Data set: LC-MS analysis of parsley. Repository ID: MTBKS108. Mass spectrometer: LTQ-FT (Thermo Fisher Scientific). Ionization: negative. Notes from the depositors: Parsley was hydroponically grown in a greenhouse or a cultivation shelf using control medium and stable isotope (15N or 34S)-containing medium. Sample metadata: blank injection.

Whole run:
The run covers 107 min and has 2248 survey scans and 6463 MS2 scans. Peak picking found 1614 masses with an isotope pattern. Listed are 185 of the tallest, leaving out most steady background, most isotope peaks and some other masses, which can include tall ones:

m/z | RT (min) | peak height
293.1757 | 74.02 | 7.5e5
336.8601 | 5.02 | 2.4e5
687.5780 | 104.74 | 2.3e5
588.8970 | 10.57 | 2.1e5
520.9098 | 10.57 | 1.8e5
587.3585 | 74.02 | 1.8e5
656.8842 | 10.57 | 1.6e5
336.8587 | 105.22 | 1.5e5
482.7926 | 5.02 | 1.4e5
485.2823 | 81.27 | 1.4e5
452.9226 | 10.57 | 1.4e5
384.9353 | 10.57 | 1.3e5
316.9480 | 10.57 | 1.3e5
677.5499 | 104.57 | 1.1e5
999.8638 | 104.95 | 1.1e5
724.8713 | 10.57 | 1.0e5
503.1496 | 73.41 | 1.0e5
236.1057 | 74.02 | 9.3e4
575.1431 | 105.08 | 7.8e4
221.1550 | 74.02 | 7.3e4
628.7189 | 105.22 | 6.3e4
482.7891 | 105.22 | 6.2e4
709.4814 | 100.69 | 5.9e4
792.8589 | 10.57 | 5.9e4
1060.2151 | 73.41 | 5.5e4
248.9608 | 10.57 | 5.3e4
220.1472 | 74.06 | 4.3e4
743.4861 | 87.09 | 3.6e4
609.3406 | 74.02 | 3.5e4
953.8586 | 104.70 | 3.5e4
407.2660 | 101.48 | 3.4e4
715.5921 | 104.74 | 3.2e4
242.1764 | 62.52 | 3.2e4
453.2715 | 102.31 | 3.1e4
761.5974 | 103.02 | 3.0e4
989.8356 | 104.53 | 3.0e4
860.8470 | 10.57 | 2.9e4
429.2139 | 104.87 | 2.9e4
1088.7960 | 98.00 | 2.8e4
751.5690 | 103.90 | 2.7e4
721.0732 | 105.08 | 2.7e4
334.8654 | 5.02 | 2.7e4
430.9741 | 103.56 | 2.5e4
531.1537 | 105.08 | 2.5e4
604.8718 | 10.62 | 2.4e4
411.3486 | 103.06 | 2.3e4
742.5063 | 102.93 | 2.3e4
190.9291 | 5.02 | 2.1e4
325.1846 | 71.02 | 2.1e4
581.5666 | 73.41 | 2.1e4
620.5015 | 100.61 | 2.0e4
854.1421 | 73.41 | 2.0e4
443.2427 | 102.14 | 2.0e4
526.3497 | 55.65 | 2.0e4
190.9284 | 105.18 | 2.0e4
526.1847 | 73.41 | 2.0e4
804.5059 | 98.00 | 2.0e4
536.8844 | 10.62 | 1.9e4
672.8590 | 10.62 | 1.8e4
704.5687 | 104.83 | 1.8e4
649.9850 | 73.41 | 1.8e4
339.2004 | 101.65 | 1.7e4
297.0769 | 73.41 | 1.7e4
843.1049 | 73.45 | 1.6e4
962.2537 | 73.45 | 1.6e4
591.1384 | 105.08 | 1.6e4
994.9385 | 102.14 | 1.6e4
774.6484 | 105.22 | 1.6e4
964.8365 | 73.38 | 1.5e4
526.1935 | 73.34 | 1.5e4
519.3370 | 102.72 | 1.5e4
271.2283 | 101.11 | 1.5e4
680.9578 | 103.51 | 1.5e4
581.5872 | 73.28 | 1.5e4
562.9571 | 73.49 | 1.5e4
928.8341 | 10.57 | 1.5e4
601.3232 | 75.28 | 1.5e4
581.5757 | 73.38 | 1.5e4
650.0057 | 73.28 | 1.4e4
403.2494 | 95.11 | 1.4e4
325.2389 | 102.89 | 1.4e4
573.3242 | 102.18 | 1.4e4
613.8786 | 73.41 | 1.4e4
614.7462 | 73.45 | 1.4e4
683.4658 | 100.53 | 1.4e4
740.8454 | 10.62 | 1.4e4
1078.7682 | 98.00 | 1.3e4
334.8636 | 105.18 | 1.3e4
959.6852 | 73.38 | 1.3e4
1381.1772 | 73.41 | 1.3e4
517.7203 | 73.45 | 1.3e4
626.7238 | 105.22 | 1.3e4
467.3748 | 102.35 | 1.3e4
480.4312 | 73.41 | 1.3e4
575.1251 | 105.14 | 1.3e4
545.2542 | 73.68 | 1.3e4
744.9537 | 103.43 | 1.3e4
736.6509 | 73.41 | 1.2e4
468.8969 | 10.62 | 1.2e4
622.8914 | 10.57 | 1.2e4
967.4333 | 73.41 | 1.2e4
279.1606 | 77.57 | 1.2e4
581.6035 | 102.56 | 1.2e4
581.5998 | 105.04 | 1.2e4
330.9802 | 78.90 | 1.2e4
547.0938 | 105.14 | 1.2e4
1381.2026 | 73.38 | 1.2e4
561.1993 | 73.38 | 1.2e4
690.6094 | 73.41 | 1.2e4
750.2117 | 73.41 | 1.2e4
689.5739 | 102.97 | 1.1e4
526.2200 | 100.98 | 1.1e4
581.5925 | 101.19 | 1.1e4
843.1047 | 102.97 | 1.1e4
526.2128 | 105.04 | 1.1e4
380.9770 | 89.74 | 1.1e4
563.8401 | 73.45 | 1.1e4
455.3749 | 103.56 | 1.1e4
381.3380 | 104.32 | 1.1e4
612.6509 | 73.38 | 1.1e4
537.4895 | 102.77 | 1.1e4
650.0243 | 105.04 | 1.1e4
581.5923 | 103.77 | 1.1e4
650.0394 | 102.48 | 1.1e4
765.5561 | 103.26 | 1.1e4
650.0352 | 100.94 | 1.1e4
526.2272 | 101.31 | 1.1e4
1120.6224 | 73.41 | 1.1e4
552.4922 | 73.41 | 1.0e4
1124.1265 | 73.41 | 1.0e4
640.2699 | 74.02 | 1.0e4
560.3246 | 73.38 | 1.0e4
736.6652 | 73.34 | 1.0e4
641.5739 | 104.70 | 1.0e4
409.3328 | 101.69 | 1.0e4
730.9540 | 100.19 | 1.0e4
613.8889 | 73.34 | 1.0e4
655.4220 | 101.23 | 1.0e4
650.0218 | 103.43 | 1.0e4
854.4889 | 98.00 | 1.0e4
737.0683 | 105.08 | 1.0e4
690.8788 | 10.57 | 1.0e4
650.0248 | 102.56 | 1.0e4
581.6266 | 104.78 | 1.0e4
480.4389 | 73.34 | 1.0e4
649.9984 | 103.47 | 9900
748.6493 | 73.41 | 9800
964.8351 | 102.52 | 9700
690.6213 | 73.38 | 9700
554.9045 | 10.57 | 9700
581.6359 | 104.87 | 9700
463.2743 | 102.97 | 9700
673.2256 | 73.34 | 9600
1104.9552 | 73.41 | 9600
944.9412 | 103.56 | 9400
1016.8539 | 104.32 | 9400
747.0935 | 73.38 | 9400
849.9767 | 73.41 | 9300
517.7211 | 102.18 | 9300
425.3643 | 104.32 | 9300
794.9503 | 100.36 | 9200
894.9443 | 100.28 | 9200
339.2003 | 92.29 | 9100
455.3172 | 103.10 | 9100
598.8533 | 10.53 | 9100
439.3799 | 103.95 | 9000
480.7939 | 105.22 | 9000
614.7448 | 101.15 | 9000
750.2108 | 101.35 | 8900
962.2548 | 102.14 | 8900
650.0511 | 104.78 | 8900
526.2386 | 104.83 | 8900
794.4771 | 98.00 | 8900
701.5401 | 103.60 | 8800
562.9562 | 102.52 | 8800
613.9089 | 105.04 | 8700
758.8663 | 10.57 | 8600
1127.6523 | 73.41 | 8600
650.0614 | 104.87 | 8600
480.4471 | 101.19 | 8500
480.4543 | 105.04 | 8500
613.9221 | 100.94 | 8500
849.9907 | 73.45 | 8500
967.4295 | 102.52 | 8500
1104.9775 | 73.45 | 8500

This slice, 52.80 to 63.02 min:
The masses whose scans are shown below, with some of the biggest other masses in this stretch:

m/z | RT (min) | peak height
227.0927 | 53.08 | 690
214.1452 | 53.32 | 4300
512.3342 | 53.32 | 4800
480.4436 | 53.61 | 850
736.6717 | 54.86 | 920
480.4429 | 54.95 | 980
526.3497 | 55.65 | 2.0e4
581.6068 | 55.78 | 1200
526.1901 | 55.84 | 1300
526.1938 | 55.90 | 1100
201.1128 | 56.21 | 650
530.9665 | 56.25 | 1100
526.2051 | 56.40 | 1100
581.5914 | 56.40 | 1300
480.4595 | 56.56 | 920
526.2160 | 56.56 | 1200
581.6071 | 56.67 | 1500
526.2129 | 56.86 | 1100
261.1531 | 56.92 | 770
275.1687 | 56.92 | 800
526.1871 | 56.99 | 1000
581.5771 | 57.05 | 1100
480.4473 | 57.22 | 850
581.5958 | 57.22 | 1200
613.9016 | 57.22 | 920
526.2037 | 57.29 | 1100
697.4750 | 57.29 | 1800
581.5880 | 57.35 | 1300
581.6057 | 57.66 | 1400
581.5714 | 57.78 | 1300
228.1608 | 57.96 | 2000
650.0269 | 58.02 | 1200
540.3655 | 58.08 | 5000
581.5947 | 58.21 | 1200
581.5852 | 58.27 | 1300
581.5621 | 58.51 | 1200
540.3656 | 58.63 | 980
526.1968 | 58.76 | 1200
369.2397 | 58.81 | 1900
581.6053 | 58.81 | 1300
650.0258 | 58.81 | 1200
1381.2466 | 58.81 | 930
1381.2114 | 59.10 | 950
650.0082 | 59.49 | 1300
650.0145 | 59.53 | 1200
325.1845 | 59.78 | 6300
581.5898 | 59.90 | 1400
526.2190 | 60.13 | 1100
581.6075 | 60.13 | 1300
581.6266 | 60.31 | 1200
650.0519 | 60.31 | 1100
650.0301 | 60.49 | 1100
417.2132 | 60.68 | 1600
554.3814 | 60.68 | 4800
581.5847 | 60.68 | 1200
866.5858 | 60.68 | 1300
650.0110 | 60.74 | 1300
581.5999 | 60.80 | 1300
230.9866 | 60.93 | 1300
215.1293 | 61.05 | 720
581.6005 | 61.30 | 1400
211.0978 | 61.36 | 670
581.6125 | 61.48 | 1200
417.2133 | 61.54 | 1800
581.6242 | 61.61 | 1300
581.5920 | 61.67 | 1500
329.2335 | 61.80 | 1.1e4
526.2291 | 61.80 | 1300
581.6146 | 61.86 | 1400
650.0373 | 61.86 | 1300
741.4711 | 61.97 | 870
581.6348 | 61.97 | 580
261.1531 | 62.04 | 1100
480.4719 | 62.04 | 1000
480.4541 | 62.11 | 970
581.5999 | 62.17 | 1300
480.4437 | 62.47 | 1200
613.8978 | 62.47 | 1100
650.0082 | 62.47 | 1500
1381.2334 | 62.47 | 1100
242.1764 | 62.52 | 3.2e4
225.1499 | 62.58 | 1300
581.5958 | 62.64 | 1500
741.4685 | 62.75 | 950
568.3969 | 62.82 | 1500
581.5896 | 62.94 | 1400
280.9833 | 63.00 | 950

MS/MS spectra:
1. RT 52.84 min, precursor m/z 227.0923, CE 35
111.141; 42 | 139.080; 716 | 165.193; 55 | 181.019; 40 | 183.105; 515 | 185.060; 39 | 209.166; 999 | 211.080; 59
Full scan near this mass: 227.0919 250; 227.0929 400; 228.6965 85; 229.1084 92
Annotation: Best ion formula, uncertain: C11H15O5-. Some main peaks are unassigned, so the spectrum may be mixed.

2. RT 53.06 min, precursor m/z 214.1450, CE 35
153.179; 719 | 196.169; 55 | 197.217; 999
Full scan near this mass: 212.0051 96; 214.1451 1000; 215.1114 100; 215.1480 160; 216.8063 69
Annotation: Best ion formula, uncertain: C11H20NO3-. A better scan would help confirm this. Some main peaks are unassigned, so the spectrum may be mixed.

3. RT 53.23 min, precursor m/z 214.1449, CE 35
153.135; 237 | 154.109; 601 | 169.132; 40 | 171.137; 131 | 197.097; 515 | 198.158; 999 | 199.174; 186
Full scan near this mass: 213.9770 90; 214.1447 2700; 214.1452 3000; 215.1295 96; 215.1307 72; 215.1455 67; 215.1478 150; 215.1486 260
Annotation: Best ion formula, uncertain: C11H20NO3-. A better scan would help confirm this. Some main peaks are unassigned, so the spectrum may be mixed. The spectrum may be mixed.

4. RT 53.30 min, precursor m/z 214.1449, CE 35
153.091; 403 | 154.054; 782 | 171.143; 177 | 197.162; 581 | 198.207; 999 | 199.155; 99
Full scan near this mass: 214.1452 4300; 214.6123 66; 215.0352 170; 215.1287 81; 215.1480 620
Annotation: Best ion formula, uncertain: C11H20NO3-. A better scan would help confirm this. Some main peaks are unassigned, so the spectrum may be mixed.

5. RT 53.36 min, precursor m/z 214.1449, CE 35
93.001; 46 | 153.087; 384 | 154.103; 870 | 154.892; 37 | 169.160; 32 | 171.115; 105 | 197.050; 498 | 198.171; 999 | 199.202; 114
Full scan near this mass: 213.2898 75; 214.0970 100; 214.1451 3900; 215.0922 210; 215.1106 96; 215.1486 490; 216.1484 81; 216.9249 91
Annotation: Best ion formula, uncertain: C11H20NO3-. A better scan would help confirm this. Some main peaks are unassigned, so the spectrum may be mixed.

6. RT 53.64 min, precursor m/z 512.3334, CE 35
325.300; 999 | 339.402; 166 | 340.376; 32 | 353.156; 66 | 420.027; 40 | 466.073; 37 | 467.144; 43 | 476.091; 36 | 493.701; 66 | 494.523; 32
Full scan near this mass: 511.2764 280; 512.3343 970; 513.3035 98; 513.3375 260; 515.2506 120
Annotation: Ranked ion formulas (unconfirmed): C26H46N3O7- 0.09. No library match.

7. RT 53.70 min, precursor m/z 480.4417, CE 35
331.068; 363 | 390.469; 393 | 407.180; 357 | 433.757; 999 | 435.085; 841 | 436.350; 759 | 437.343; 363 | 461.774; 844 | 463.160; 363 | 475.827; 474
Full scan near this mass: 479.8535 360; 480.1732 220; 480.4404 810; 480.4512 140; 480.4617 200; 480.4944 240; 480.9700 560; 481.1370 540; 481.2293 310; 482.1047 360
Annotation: Best ion formula, uncertain: C30H58NO3-. Some main peaks are unassigned, so the spectrum may be mixed. The spectrum may be mixed.

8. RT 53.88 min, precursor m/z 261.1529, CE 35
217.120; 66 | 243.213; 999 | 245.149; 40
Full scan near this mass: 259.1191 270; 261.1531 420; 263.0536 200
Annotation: Ion formula C13H25O3S-; adduct and structure open. A better scan would help confirm this. Some main peaks are unassigned, so the spectrum may be mixed.

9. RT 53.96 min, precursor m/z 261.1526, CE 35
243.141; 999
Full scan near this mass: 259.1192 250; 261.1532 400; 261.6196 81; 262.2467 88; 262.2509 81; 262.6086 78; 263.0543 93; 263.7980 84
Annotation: Ion formula C13H25O3S-; adduct and structure open.

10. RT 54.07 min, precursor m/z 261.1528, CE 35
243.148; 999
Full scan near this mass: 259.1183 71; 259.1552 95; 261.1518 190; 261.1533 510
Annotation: Ion formula C13H25O3S-; adduct and structure open. A better scan would help confirm this. Some main peaks are unassigned, so the spectrum may be mixed.

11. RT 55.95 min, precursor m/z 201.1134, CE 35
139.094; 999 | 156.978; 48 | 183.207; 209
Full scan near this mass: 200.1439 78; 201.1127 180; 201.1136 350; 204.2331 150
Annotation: Ion formula C10H17O4-; adduct and structure open. Some main peaks are unassigned, so the spectrum may be mixed.

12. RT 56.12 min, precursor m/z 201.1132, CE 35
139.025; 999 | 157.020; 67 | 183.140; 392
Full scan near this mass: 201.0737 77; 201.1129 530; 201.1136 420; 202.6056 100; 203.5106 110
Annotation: Ion formula C10H17O4-; adduct and structure open. Some main peaks are unassigned, so the spectrum may be mixed.

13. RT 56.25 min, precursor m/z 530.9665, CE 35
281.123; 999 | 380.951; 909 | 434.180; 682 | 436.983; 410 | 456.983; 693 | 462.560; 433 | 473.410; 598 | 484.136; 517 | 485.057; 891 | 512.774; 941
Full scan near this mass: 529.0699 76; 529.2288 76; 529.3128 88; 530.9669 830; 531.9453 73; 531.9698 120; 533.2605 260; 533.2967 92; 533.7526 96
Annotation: Assigned ions: 436.983 C13H9O17-, 380.951 C10H6O14P-. Best ion formula, uncertain: C14H12O20P-. Some main peaks are unassigned, so the spectrum may be mixed.

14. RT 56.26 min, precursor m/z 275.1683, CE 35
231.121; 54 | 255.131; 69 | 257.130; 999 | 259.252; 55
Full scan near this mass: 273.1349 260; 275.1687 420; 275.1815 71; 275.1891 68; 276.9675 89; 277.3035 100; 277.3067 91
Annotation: Best ion formula, uncertain: C14H27O3S-. A better scan would help confirm this. Some main peaks are unassigned, so the spectrum may be mixed.

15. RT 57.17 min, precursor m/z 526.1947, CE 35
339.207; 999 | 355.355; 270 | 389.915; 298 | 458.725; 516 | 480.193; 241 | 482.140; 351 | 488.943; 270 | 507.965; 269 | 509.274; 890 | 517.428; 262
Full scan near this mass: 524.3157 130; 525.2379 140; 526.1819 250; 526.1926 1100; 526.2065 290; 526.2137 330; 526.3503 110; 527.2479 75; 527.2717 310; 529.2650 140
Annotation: Best ion formula, uncertain: C28H27F3N3O4-. Some main peaks are unassigned, so the spectrum may be mixed.

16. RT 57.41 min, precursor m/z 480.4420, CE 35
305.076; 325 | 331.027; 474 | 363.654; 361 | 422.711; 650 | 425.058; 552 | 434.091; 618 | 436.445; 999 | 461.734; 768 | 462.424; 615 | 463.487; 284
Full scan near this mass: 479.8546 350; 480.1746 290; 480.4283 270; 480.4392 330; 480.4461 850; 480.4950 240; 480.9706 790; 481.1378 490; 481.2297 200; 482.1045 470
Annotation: Best ion formula, uncertain: C30H58NO3-. Some main peaks are unassigned, so the spectrum may be mixed. The spectrum may be mixed.

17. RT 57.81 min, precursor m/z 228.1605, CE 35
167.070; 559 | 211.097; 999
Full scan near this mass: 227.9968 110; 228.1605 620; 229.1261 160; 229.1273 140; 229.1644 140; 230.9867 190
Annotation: Best ion formula, uncertain: C12H22NO3-. Some main peaks are unassigned, so the spectrum may be mixed.

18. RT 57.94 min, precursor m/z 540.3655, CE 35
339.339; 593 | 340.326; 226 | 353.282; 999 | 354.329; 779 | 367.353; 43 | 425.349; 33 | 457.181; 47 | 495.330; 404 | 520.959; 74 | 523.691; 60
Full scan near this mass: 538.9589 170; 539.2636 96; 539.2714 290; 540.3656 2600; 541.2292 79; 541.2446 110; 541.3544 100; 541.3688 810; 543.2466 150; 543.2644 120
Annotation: Ranked ion formulas (unconfirmed): C28H50N3O7- 0.31. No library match.

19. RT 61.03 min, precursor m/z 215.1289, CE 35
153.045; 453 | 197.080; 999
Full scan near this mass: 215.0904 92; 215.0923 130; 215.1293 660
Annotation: Ion formula C11H19O4-; adduct and structure open. Some main peaks are unassigned, so the spectrum may be mixed.

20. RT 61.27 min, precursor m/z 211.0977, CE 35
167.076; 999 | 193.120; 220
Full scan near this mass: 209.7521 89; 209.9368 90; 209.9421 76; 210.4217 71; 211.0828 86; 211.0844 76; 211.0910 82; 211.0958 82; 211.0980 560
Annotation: Likely formula C11H16O4 ([M-H]-, ion C11H15O4-). Some main peaks are unassigned, so the spectrum may be mixed.

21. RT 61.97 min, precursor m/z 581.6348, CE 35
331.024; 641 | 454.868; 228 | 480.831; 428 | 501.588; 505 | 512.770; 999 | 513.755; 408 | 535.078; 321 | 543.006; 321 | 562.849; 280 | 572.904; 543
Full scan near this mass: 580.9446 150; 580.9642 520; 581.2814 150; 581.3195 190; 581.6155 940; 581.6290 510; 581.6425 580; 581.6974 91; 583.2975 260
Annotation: Reads as inorganic or metal-containing ion. The spectrum may be mixed.

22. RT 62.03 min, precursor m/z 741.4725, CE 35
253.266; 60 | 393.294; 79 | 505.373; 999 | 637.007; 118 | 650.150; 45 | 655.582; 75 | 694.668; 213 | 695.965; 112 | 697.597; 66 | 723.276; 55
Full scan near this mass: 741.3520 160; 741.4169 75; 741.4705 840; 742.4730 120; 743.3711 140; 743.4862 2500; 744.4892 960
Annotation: Ranked ion formulas (unconfirmed): C40H70O10P- 0.11. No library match.

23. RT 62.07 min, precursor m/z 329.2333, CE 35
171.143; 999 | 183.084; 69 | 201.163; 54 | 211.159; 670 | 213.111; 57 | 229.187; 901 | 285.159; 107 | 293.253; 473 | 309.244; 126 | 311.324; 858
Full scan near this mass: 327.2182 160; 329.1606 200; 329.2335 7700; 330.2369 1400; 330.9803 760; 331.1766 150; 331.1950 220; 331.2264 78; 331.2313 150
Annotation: Best ion formula, uncertain: C18H33O5-. Some main peaks are unassigned, so the spectrum may be mixed.

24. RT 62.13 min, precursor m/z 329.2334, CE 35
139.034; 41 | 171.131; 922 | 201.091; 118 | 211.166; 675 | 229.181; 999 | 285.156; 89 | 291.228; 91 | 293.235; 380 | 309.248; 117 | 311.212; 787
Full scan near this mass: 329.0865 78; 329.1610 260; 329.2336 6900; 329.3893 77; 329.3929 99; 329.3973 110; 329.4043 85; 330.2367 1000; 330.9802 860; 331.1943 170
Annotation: Best ion formula, uncertain: C18H33O5-. Some main peaks are unassigned, so the spectrum may be mixed.

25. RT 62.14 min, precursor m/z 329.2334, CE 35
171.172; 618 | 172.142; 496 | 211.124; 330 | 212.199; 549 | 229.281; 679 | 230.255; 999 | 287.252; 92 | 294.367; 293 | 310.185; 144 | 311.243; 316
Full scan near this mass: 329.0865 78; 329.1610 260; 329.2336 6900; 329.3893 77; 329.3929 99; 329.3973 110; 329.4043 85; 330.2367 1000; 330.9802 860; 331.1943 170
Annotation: Best ion formula, uncertain: C18H33O5-. A better scan would help confirm this. Some main peaks are unassigned, so the spectrum may be mixed.

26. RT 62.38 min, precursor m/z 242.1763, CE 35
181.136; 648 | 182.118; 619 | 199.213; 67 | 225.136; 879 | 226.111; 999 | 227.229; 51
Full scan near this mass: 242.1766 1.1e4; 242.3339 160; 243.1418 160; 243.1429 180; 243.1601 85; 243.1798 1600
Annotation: Best ion formula, uncertain: C13H24NO3-. A better scan would help confirm this. Some main peaks are unassigned, so the spectrum may be mixed.

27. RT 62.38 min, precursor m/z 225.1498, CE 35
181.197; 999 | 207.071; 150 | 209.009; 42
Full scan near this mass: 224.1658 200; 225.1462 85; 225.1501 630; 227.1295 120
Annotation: Best ion formula, uncertain: C13H21O3-. A better scan would help confirm this. Some main peaks are unassigned, so the spectrum may be mixed.

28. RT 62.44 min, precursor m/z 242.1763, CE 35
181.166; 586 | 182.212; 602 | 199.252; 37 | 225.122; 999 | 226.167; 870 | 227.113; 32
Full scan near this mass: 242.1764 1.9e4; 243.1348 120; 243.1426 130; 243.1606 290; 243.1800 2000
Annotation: Best ion formula, uncertain: C13H24NO3-. A better scan would help confirm this. Some main peaks are unassigned, so the spectrum may be mixed.

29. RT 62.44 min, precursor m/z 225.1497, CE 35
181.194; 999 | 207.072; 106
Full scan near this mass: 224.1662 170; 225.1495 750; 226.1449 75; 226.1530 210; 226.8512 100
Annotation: Best ion formula, uncertain: C13H21O3-. Some main peaks are unassigned, so the spectrum may be mixed.

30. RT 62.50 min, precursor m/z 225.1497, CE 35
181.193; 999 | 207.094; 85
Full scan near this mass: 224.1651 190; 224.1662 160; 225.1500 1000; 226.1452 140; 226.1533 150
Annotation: Best ion formula, uncertain: C13H21O3-. Some main peaks are unassigned, so the spectrum may be mixed.

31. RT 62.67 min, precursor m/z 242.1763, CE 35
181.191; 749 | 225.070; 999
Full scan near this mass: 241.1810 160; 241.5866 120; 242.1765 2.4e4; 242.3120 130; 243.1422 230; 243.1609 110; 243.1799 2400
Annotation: Best ion formula, uncertain: C13H24NO3-. A better scan would help confirm this. Some main peaks are unassigned, so the spectrum may be mixed.

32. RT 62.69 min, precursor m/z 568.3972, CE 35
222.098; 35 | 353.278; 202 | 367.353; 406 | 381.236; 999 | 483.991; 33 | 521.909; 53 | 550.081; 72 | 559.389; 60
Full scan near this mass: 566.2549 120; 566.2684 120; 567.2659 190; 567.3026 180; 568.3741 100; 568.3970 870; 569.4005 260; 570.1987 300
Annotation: Best ion formula, uncertain: C28H59NO8P-.

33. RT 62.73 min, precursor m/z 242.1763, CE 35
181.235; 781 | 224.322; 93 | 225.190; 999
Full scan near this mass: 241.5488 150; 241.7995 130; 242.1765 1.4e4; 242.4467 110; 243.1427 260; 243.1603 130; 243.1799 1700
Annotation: Best ion formula, uncertain: C13H24NO3-. A better scan would help confirm this. Some main peaks are unassigned, so the spectrum may be mixed.

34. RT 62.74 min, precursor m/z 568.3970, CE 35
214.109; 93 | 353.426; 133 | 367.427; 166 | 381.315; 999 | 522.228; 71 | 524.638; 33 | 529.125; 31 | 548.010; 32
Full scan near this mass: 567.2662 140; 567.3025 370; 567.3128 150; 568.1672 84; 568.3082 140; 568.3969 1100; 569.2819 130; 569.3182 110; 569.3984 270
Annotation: Ranked ion formulas (unconfirmed): C28H59NO8P- 0.24; C30H54N3O7- 0.08. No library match.

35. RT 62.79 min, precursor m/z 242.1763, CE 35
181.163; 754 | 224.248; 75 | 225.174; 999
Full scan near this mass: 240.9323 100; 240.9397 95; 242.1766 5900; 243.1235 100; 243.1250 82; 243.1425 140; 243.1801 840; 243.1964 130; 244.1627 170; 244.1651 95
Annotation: Ion formula C13H24NO3-; adduct and structure open.

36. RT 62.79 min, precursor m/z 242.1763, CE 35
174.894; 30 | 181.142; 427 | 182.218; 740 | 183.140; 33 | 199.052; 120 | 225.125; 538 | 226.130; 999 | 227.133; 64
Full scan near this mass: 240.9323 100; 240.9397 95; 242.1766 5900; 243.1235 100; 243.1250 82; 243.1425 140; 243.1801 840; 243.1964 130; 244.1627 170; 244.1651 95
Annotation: Best ion formula, uncertain: C13H24NO3-. A better scan would help confirm this. Some main peaks are unassigned, so the spectrum may be mixed.

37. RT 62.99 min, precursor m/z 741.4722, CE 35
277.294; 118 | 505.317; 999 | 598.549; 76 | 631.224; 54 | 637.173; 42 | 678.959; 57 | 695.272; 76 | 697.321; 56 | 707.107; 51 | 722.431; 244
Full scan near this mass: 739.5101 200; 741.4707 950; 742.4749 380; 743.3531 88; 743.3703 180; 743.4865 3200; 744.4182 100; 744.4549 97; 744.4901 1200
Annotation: Ranked ion formulas (unconfirmed): C40H70O10P- 0.19; C47H65O7- 0.18. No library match.

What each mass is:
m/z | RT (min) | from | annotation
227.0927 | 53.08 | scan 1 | tentatively C11H15O5- (the spectrum may be mixed)
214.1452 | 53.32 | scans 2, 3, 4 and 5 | tentatively C11H20NO3- (the spectrum may be mixed)
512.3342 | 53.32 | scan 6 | not assigned
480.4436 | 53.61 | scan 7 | tentatively C30H58NO3- (the spectrum may be mixed)
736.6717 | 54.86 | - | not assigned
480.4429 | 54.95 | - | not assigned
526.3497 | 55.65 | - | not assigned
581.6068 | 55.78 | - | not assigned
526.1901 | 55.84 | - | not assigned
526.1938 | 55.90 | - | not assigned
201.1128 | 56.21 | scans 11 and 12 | probably C10H17O4- (the spectrum may be mixed)
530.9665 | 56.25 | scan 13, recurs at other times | tentatively C14H12O20P- (the spectrum may be mixed) (perhaps background, or a peak's tail)
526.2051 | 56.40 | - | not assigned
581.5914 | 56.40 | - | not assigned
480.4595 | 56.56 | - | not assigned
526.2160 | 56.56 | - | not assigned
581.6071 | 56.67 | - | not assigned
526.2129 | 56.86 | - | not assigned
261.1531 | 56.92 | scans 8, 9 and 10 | probably C13H25O3S- (the spectrum may be mixed)
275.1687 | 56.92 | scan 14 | tentatively C14H27O3S- (the spectrum may be mixed)
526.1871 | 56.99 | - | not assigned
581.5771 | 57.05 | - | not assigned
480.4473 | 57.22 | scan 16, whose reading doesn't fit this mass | not assigned
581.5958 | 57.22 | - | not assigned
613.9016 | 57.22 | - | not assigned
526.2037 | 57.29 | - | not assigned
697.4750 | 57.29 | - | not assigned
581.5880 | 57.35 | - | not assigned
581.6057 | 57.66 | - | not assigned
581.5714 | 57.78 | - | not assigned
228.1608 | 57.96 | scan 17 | tentatively C12H22NO3- (the spectrum may be mixed)
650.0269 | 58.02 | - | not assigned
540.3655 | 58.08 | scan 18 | not assigned
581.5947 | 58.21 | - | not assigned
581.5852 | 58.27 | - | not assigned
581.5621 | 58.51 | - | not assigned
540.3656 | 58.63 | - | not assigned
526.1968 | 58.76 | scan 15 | tentatively C28H27F3N3O4- (the spectrum may be mixed)
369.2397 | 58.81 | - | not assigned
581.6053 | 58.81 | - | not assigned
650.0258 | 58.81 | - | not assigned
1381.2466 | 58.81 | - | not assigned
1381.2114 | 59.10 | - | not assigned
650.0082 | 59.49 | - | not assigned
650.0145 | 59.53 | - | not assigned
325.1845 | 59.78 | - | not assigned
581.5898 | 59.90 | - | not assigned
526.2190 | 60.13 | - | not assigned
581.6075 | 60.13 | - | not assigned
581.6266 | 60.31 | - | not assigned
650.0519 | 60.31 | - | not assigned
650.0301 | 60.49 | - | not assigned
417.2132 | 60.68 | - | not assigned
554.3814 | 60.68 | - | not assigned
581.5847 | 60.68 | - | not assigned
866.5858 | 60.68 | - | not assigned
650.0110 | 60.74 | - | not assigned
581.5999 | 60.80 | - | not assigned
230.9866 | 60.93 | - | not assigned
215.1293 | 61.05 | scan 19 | probably C11H19O4- (the spectrum may be mixed)
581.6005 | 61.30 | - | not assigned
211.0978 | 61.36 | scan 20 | probably C11H16O4 [M-H]- (the spectrum may be mixed)
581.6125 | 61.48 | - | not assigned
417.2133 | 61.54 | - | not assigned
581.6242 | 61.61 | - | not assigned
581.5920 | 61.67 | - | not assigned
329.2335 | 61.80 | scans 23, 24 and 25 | tentatively C18H33O5- (the spectrum may be mixed)
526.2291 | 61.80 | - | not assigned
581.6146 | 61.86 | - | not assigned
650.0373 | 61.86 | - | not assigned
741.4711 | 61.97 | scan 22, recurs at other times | not assigned (perhaps background, or a peak's tail)
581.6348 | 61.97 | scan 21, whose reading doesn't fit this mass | not assigned
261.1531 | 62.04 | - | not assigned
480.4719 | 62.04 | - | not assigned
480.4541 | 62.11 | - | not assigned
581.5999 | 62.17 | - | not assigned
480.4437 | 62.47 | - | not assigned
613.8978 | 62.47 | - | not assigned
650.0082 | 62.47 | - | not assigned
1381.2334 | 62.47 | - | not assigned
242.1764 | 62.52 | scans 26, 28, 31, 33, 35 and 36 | tentatively C13H24NO3- (the spectrum may be mixed)
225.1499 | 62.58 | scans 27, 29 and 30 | tentatively C13H21O3- (the spectrum may be mixed)
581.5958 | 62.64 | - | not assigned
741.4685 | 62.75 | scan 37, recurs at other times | not assigned (perhaps background, or a peak's tail)
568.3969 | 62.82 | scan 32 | tentatively C28H59NO8P-
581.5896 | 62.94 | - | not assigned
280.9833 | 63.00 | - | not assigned